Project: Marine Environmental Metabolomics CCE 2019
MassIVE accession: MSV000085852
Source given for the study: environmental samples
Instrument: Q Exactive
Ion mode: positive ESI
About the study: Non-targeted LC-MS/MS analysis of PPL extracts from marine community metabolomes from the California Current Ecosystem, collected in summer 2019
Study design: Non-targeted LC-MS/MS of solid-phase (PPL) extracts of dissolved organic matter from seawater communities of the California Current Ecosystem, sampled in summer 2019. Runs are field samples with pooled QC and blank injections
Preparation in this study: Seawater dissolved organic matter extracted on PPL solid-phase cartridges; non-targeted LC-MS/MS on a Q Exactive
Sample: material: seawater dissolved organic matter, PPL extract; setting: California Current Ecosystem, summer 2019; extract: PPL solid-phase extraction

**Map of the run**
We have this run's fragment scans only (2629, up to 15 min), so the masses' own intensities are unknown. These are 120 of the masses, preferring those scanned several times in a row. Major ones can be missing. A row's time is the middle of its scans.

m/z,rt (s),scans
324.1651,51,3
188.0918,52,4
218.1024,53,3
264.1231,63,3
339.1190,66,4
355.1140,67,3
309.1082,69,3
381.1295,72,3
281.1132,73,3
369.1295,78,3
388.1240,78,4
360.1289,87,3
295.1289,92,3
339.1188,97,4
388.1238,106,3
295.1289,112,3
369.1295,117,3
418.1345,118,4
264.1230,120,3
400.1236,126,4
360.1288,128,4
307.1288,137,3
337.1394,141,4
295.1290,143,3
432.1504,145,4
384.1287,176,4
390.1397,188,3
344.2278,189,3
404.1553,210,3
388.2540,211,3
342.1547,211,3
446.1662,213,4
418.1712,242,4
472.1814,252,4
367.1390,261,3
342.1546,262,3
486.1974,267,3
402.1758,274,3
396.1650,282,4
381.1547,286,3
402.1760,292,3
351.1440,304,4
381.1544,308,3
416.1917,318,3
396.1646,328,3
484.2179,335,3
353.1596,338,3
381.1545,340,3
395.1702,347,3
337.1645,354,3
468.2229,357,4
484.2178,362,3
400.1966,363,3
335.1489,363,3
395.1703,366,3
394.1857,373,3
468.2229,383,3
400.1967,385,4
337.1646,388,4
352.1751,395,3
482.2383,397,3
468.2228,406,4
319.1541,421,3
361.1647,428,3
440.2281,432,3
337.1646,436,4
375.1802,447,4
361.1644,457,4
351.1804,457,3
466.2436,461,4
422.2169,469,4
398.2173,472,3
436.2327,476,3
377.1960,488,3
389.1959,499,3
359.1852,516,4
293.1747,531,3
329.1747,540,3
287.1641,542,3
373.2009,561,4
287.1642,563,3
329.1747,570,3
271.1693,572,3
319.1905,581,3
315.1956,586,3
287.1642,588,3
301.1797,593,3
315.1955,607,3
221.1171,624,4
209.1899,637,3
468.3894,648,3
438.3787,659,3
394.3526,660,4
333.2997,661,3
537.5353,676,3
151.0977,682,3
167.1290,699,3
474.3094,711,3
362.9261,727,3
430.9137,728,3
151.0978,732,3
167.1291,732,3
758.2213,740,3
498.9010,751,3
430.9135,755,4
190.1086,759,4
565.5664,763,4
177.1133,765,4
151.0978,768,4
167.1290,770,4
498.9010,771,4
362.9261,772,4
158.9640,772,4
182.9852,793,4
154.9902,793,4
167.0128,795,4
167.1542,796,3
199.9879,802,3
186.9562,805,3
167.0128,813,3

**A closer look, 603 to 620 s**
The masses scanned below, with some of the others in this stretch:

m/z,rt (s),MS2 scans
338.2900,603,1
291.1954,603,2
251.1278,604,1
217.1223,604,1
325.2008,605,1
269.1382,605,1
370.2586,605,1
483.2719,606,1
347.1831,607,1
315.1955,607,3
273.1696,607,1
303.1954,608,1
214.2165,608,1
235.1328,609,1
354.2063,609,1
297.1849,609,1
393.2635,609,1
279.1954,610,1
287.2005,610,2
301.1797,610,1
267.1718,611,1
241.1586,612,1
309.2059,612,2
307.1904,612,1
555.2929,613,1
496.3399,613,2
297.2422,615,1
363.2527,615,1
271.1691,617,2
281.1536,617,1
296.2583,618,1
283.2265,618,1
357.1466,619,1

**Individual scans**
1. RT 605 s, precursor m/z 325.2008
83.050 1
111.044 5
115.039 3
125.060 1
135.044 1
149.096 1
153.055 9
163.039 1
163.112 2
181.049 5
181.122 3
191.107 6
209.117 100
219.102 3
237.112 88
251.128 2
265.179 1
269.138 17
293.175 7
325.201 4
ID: Ion C18H29O5+, likely [M+H]+ of C18H28O5; structure open.
Peak formulas, by exact mass: 111.044: C6H7O2+; 153.055: C8H9O3+; 181.049: C9H9O4+; 191.107: C12H15O2+; 209.117: C12H17O3+; 237.112: C13H17O4+ loss of C5H12O; 325.201: precursor

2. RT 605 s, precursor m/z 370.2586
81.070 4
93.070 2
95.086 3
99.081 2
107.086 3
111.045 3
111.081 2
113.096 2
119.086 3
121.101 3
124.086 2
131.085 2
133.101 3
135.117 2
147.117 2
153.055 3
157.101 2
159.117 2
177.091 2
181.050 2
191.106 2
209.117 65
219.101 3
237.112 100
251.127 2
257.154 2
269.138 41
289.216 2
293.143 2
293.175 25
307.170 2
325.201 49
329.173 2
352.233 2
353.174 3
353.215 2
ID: Best ion formula, uncertain: C20H36NO5+.

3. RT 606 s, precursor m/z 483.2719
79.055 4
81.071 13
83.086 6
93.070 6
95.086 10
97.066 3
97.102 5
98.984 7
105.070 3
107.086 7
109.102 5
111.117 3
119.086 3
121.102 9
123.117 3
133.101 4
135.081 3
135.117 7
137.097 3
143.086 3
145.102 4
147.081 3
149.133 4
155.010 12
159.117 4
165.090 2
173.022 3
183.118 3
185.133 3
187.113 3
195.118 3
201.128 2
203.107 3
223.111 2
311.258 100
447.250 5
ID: Composition C22H44O9P+; not identified further.

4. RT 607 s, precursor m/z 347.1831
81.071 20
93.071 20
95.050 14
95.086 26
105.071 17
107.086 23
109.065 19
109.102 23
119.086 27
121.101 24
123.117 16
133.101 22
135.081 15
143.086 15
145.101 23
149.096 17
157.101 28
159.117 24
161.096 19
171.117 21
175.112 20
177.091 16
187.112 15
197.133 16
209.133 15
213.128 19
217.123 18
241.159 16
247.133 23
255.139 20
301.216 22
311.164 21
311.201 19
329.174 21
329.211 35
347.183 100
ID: Best ion formula, uncertain: C18H28NaO5+. This scan alone may not settle the call.
Peak formulas, by exact mass: 81.071: C6H9+; 93.071: C7H9+; 95.050: C6H7O+; 95.086: C7H11+; 105.071: C8H9+; 107.086: C8H11+; 109.065: C7H9O+; 109.102: C8H13+; 119.086: C9H11+; 121.101: C9H13+; 123.117: C9H15+; 133.101: C10H13+; 135.081: C9H11O+; 143.086: C11H11+; 145.101: C11H13+; 149.096: C10H13O+; 159.117: C12H15+; 161.096: C11H13O+; 171.117: C13H15+; 175.112: C12H15O+; 177.091: C11H13O2+; 187.112: C13H15O+; 197.133: C15H17+; 209.133: C16H17+; 213.128: C15H17O+; 217.123: C14H17O2+; 241.159: C17H21O+; 247.133: C15H19O3+; 255.139: C17H19O2+; 329.174: C18H26NaO4+ loss of H2O; 347.183: precursor

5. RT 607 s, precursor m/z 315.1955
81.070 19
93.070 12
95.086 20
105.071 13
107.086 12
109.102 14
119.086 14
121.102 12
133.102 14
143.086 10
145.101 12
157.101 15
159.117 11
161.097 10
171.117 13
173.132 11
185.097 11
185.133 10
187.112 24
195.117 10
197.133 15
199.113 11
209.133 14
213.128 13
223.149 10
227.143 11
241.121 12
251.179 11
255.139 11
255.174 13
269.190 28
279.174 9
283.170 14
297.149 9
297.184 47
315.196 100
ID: Composition C20H27O3+; not identified further. Class: Prenol lipids.
Peak formulas, by exact mass: 81.070: C6H9+; 93.070: C7H9+; 95.086: C7H11+; 105.071: C8H9+; 107.086: C8H11+; 109.102: C8H13+; 119.086: C9H11+; 121.102: C9H13+; 133.102: C10H13+; 143.086: C11H11+; 145.101: C11H13+; 159.117: C12H15+; 161.097: C11H13O+; 171.117: C13H15+; 173.132: C13H17+; 185.097: C13H13O+; 185.133: C14H17+; 187.112: C13H15O+; 195.117: C15H15+; 197.133: C15H17+; 199.113: C14H15O+; 209.133: C16H17+; 213.128: C15H17O+; 223.149: C17H19+ loss of C3H8O3; 227.143: C16H19O+ loss of C4H8O2; 255.139: C17H19O2+ loss of C3H8O; 269.190: C19H25O+ loss of CH2O2; 279.174: C20H23O+ loss of 2 H2O; 283.170: C19H23O2+ loss of CH4O; 315.196: precursor

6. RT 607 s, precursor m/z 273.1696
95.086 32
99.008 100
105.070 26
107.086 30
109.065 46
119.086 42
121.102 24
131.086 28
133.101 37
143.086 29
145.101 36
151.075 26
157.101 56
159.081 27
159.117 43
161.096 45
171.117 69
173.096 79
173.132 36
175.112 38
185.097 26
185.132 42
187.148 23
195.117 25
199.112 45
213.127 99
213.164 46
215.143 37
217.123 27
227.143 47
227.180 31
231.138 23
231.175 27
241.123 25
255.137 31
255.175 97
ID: Ion C14H25O5+, likely [M+H]+ of C14H24O5; structure open.
Peak formulas, by exact mass: 95.086: C7H11+; 99.008: C4H3O3+; 105.070: C8H9+; 107.086: C8H11+; 109.065: C7H9O+; 119.086: C9H11+; 121.102: C9H13+; 131.086: C10H11+; 133.101: C10H13+; 143.086: C11H11+; 145.101: C11H13+; 159.081: C11H11O+; 159.117: C12H15+; 161.096: C11H13O+; 171.117: C13H15+; 173.132: C13H17+; 175.112: C12H15O+; 185.097: C13H13O+

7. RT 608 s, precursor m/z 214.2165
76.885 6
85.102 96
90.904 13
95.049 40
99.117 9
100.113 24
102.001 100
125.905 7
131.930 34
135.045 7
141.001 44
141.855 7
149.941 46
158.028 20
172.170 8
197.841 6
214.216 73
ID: Ion C13H28NO+, likely [M+H]+ of C13H27NO; structure open.

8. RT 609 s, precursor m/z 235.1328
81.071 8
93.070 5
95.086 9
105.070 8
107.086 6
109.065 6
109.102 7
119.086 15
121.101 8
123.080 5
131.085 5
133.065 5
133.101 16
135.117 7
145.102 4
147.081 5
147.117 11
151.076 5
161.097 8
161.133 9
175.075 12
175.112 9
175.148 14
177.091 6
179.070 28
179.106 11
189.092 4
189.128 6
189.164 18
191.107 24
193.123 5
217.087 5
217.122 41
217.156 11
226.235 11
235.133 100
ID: Ion C14H19O3+, likely [M+H]+ of C14H18O3; structure open.
Peak formulas, by exact mass: 81.071: C6H9+; 93.070: C7H9+; 95.086: C7H11+; 105.070: C8H9+; 107.086: C8H11+; 109.065: C7H9O+; 109.102: C8H13+; 119.086: C9H11+; 121.101: C9H13+; 123.080: C8H11O+; 131.085: C10H11+; 133.065: C9H9O+; 133.101: C10H13+; 135.117: C10H15+; 145.102: C11H13+ loss of C3H6O3; 147.081: C10H11O+ loss of C4H8O2; 147.117: C11H15+ loss of C3H4O3; 151.076: C9H11O2+ loss of C5H8O; 161.097: C11H13O+ loss of C3H6O2; 161.133: C12H17+ loss of C2H2O3; 175.075: C11H11O2+ loss of C3H8O; 175.112: C12H15O+ loss of C2H4O2; 177.091: C11H13O2+ loss of C3H6O; 179.070: C10H11O3+ loss of C4H8; 189.092: C12H13O2+ loss of C2H6O; 189.128: C13H17O+ loss of CH2O2; 191.107: C12H15O2+ loss of C2H4O; 193.123: C12H17O2+ loss of C2H2O; 217.122: C14H17O2+ loss of H2O; 235.133: precursor

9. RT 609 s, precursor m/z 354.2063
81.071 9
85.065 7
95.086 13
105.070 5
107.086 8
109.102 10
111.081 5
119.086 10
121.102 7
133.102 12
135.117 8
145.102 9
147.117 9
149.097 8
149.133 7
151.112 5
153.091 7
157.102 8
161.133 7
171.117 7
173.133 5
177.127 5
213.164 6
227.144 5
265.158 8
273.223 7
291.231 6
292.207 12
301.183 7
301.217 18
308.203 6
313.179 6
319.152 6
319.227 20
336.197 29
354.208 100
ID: Best ion formula, uncertain: C22H28NO3+.
Peak formulas, by exact mass: 81.071: C6H9+; 85.065: C5H9O+; 95.086: C7H11+; 105.070: C8H9+; 107.086: C8H11+; 109.102: C8H13+; 111.081: C7H11O+; 119.086: C9H11+; 121.102: C9H13+; 133.102: C10H13+; 135.117: C10H15+; 145.102: C11H13+; 147.117: C11H15+; 149.097: C10H13O+; 149.133: C11H17+; 151.112: C10H15O+; 153.091: C9H13O2+; 161.133: C12H17+; 171.117: C13H15+; 173.133: C13H17+; 177.127: C12H17O+; 227.144: C16H19O+; 292.207: C21H26N+ loss of CH2O3; 301.183: C22H23N+•; 308.203: C21H26NO+ loss of CH2O2; 336.197: C22H26NO2+ loss of H2O; 354.208: precursor

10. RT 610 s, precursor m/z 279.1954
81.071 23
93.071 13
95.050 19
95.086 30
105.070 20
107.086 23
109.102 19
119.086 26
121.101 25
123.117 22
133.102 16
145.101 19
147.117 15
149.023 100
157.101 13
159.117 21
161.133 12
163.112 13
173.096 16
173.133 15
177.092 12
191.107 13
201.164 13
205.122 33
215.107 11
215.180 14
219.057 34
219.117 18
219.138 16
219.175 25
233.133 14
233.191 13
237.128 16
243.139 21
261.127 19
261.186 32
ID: Neutral losses: H2O to 261.186, CH2O2 to 233.191, C2H4O2 to 219.175, CH2O2 + H2O to 215.180. Small ions: 173.133 C13H17+, 163.112 C11H15O+, 161.133 C12H17+, 159.117 C12H15+, 147.117 C11H15+, 145.101 C11H13+, 133.102 C10H13+, 123.117 C9H15+, 121.101 C9H13+, 119.086 C9H11+, 109.102 C8H13+, 107.086 C8H11+, 105.070 C8H9+, 95.086 C7H11+, 95.050 C6H7O+, 93.071 C7H9+, 81.071 C6H9+. No formula scored well. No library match.

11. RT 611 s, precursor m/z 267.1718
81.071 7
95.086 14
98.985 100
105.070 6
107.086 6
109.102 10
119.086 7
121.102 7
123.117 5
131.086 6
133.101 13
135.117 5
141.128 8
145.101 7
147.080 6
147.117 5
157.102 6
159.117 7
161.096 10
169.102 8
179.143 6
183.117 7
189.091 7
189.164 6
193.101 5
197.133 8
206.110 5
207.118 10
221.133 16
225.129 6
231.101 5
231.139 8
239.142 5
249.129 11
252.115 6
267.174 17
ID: Best ion formula, uncertain: C12H28O4P+. Class: Organic phosphoric acids and derivatives.
Peak formulas, by exact mass: 81.071: C6H9+; 95.086: C7H11+; 98.985: H4O4P+; 105.070: C8H9+; 107.086: C8H11+; 109.102: C8H13+; 119.086: C9H11+; 121.102: C9H13+; 123.117: C9H15+; 131.086: C10H11+; 133.101: C10H13+; 135.117: C10H15+; 141.128: C9H17O+; 145.101: C11H13+; 147.117: C11H15+; 159.117: C12H15+; 179.143: C12H19O+; 239.142: C10H24O4P+ loss of C2H4; 267.174: precursor

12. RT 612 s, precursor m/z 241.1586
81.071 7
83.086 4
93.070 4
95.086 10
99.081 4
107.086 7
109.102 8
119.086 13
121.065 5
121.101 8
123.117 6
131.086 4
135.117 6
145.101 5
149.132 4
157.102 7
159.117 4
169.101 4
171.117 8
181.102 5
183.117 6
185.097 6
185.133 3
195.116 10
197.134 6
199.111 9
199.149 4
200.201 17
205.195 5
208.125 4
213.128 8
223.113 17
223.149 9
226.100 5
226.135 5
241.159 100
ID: Best ion formula, uncertain: C17H21O+.
Peak formulas, by exact mass: 81.071: C6H9+; 83.086: C6H11+; 93.070: C7H9+; 95.086: C7H11+; 99.081: C6H11O+; 107.086: C8H11+; 109.102: C8H13+; 119.086: C9H11+; 121.065: C8H9O+; 121.101: C9H13+; 123.117: C9H15+; 131.086: C10H11+; 135.117: C10H15+; 145.101: C11H13+ loss of C6H8O; 159.117: C12H15+ loss of C5H6O; 169.101: C13H13+ loss of C4H8O; 171.117: C13H15+ loss of C4H6O; 181.102: C14H13+ loss of C3H8O; 183.117: C14H15+ loss of C3H6O; 185.097: C13H13O+ loss of C4H8; 185.133: C14H17+ loss of C3H4O; 197.134: C15H17+ loss of C2H4O; 199.149: C15H19+ loss of C2H2O; 208.125: C16H16+•; 213.128: C15H17O+ loss of C2H4; 223.149: C17H19+ loss of H2O; 226.135: C16H18O+•; 241.159: precursor

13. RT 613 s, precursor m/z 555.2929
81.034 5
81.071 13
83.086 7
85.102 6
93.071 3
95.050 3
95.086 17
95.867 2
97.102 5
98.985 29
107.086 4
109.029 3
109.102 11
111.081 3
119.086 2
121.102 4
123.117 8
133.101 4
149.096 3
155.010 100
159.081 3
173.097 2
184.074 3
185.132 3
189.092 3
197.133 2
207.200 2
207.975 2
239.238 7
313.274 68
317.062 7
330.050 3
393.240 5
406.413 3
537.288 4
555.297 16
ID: Likely the lipid LPI 16:0 (C25H49O12P, [M+H-H2O]+).
Peak formulas, by exact mass: 81.034: C5H5O+; 81.071: C6H9+; 83.086: C6H11+; 85.102: C6H13+; 95.086: C7H11+; 97.102: C7H13+; 98.985: H4O4P+; 109.102: C8H13+; 123.117: C9H15+; 155.010: C3H8O5P+; 239.238: C16H31O+; 555.297: precursor

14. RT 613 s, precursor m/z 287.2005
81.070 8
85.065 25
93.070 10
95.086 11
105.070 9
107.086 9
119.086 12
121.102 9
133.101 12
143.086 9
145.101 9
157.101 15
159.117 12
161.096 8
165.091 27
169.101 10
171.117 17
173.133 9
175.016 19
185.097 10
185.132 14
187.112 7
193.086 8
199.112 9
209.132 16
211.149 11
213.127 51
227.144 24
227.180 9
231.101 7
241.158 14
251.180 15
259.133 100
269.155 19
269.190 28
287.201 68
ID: Composition C19H27O2+; not identified further.
Peak formulas, by exact mass: 81.070: C6H9+; 85.065: C5H9O+; 93.070: C7H9+; 95.086: C7H11+; 105.070: C8H9+; 107.086: C8H11+; 119.086: C9H11+; 121.102: C9H13+; 133.101: C10H13+; 143.086: C11H11+; 145.101: C11H13+; 159.117: C12H15+; 161.096: C11H13O+; 165.091: C10H13O2+; 169.101: C13H13+; 171.117: C13H15+; 173.133: C13H17+; 185.097: C13H13O+; 185.132: C14H17+; 187.112: C13H15O+; 199.112: C14H15O+ loss of C5H12O; 209.132: C16H17+; 211.149: C16H19+ loss of C3H8O2; 213.127: C15H17O+ loss of C4H10O; 227.144: C16H19O+ loss of C3H8O; 227.180: C17H23+ loss of C2H4O2; 251.180: C19H23+ loss of 2 H2O; 287.201: precursor

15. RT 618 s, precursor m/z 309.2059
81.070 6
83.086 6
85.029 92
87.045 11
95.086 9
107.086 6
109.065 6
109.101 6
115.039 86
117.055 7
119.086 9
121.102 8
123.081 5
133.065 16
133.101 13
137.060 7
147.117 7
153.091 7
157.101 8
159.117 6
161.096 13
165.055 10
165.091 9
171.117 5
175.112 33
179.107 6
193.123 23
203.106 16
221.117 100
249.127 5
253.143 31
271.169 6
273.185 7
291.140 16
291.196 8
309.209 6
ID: Ion C18H29O4+, likely [M+H]+ of C18H28O4; structure open.
Peak formulas, by exact mass: 81.070: C6H9+; 83.086: C6H11+; 85.029: C4H5O2+; 87.045: C4H7O2+; 95.086: C7H11+; 107.086: C8H11+; 109.065: C7H9O+; 109.101: C8H13+; 115.039: C5H7O3+; 117.055: C5H9O3+; 119.086: C9H11+; 121.102: C9H13+; 123.081: C8H11O+; 133.065: C9H9O+; 133.101: C10H13+; 137.060: C8H9O2+; 147.117: C11H15+; 153.091: C9H13O2+; 159.117: C12H15+; 161.096: C11H13O+; 165.055: C9H9O3+; 165.091: C10H13O2+; 175.112: C12H15O+; 179.107: C11H15O2+; 193.123: C12H17O2+; 273.185: C18H25O2+ loss of 2 H2O; 291.196: C18H27O3+ loss of H2O; 309.209: precursor

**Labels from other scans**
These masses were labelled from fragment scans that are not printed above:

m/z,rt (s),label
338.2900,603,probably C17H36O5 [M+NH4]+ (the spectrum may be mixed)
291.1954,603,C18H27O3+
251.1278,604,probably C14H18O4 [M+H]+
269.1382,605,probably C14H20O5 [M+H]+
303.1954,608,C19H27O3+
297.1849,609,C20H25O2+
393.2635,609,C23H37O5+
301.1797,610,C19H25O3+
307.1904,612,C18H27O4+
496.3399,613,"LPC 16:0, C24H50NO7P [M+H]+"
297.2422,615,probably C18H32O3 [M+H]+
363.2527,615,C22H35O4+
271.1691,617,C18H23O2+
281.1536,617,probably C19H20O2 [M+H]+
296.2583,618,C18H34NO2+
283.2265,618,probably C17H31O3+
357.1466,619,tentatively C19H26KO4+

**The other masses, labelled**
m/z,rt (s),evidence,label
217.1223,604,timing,probably [M+H-H2O]+ of the molecule that gives 235.1328 (C14H18O3)
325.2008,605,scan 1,probably C18H28O5 [M+H]+
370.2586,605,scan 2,tentatively C20H36NO5+
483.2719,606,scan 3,probably C22H44O9P+
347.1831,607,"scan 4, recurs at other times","tentatively C18H28NaO5+ (perhaps background, or a peak's tail)"
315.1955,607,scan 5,C20H27O3+
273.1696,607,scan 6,probably C14H24O5 [M+H]+
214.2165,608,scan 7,probably C13H27NO [M+H]+
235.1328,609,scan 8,probably C14H18O3 [M+H]+
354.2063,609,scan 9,tentatively C22H28NO3+
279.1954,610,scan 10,unassigned
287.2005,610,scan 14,C19H27O2+
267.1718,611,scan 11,tentatively C12H28O4P+
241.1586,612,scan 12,tentatively C17H21O+
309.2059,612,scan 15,probably C18H28O4 [M+H]+
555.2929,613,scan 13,"likely LPI 16:0, C25H49O12P [M+H-H2O]+"

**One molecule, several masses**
- At 609 s, 2 masses probably come from one molecule, C14H18O3: 235.1328 [M+H]+ and 217.1223 [M+H-H2O]+.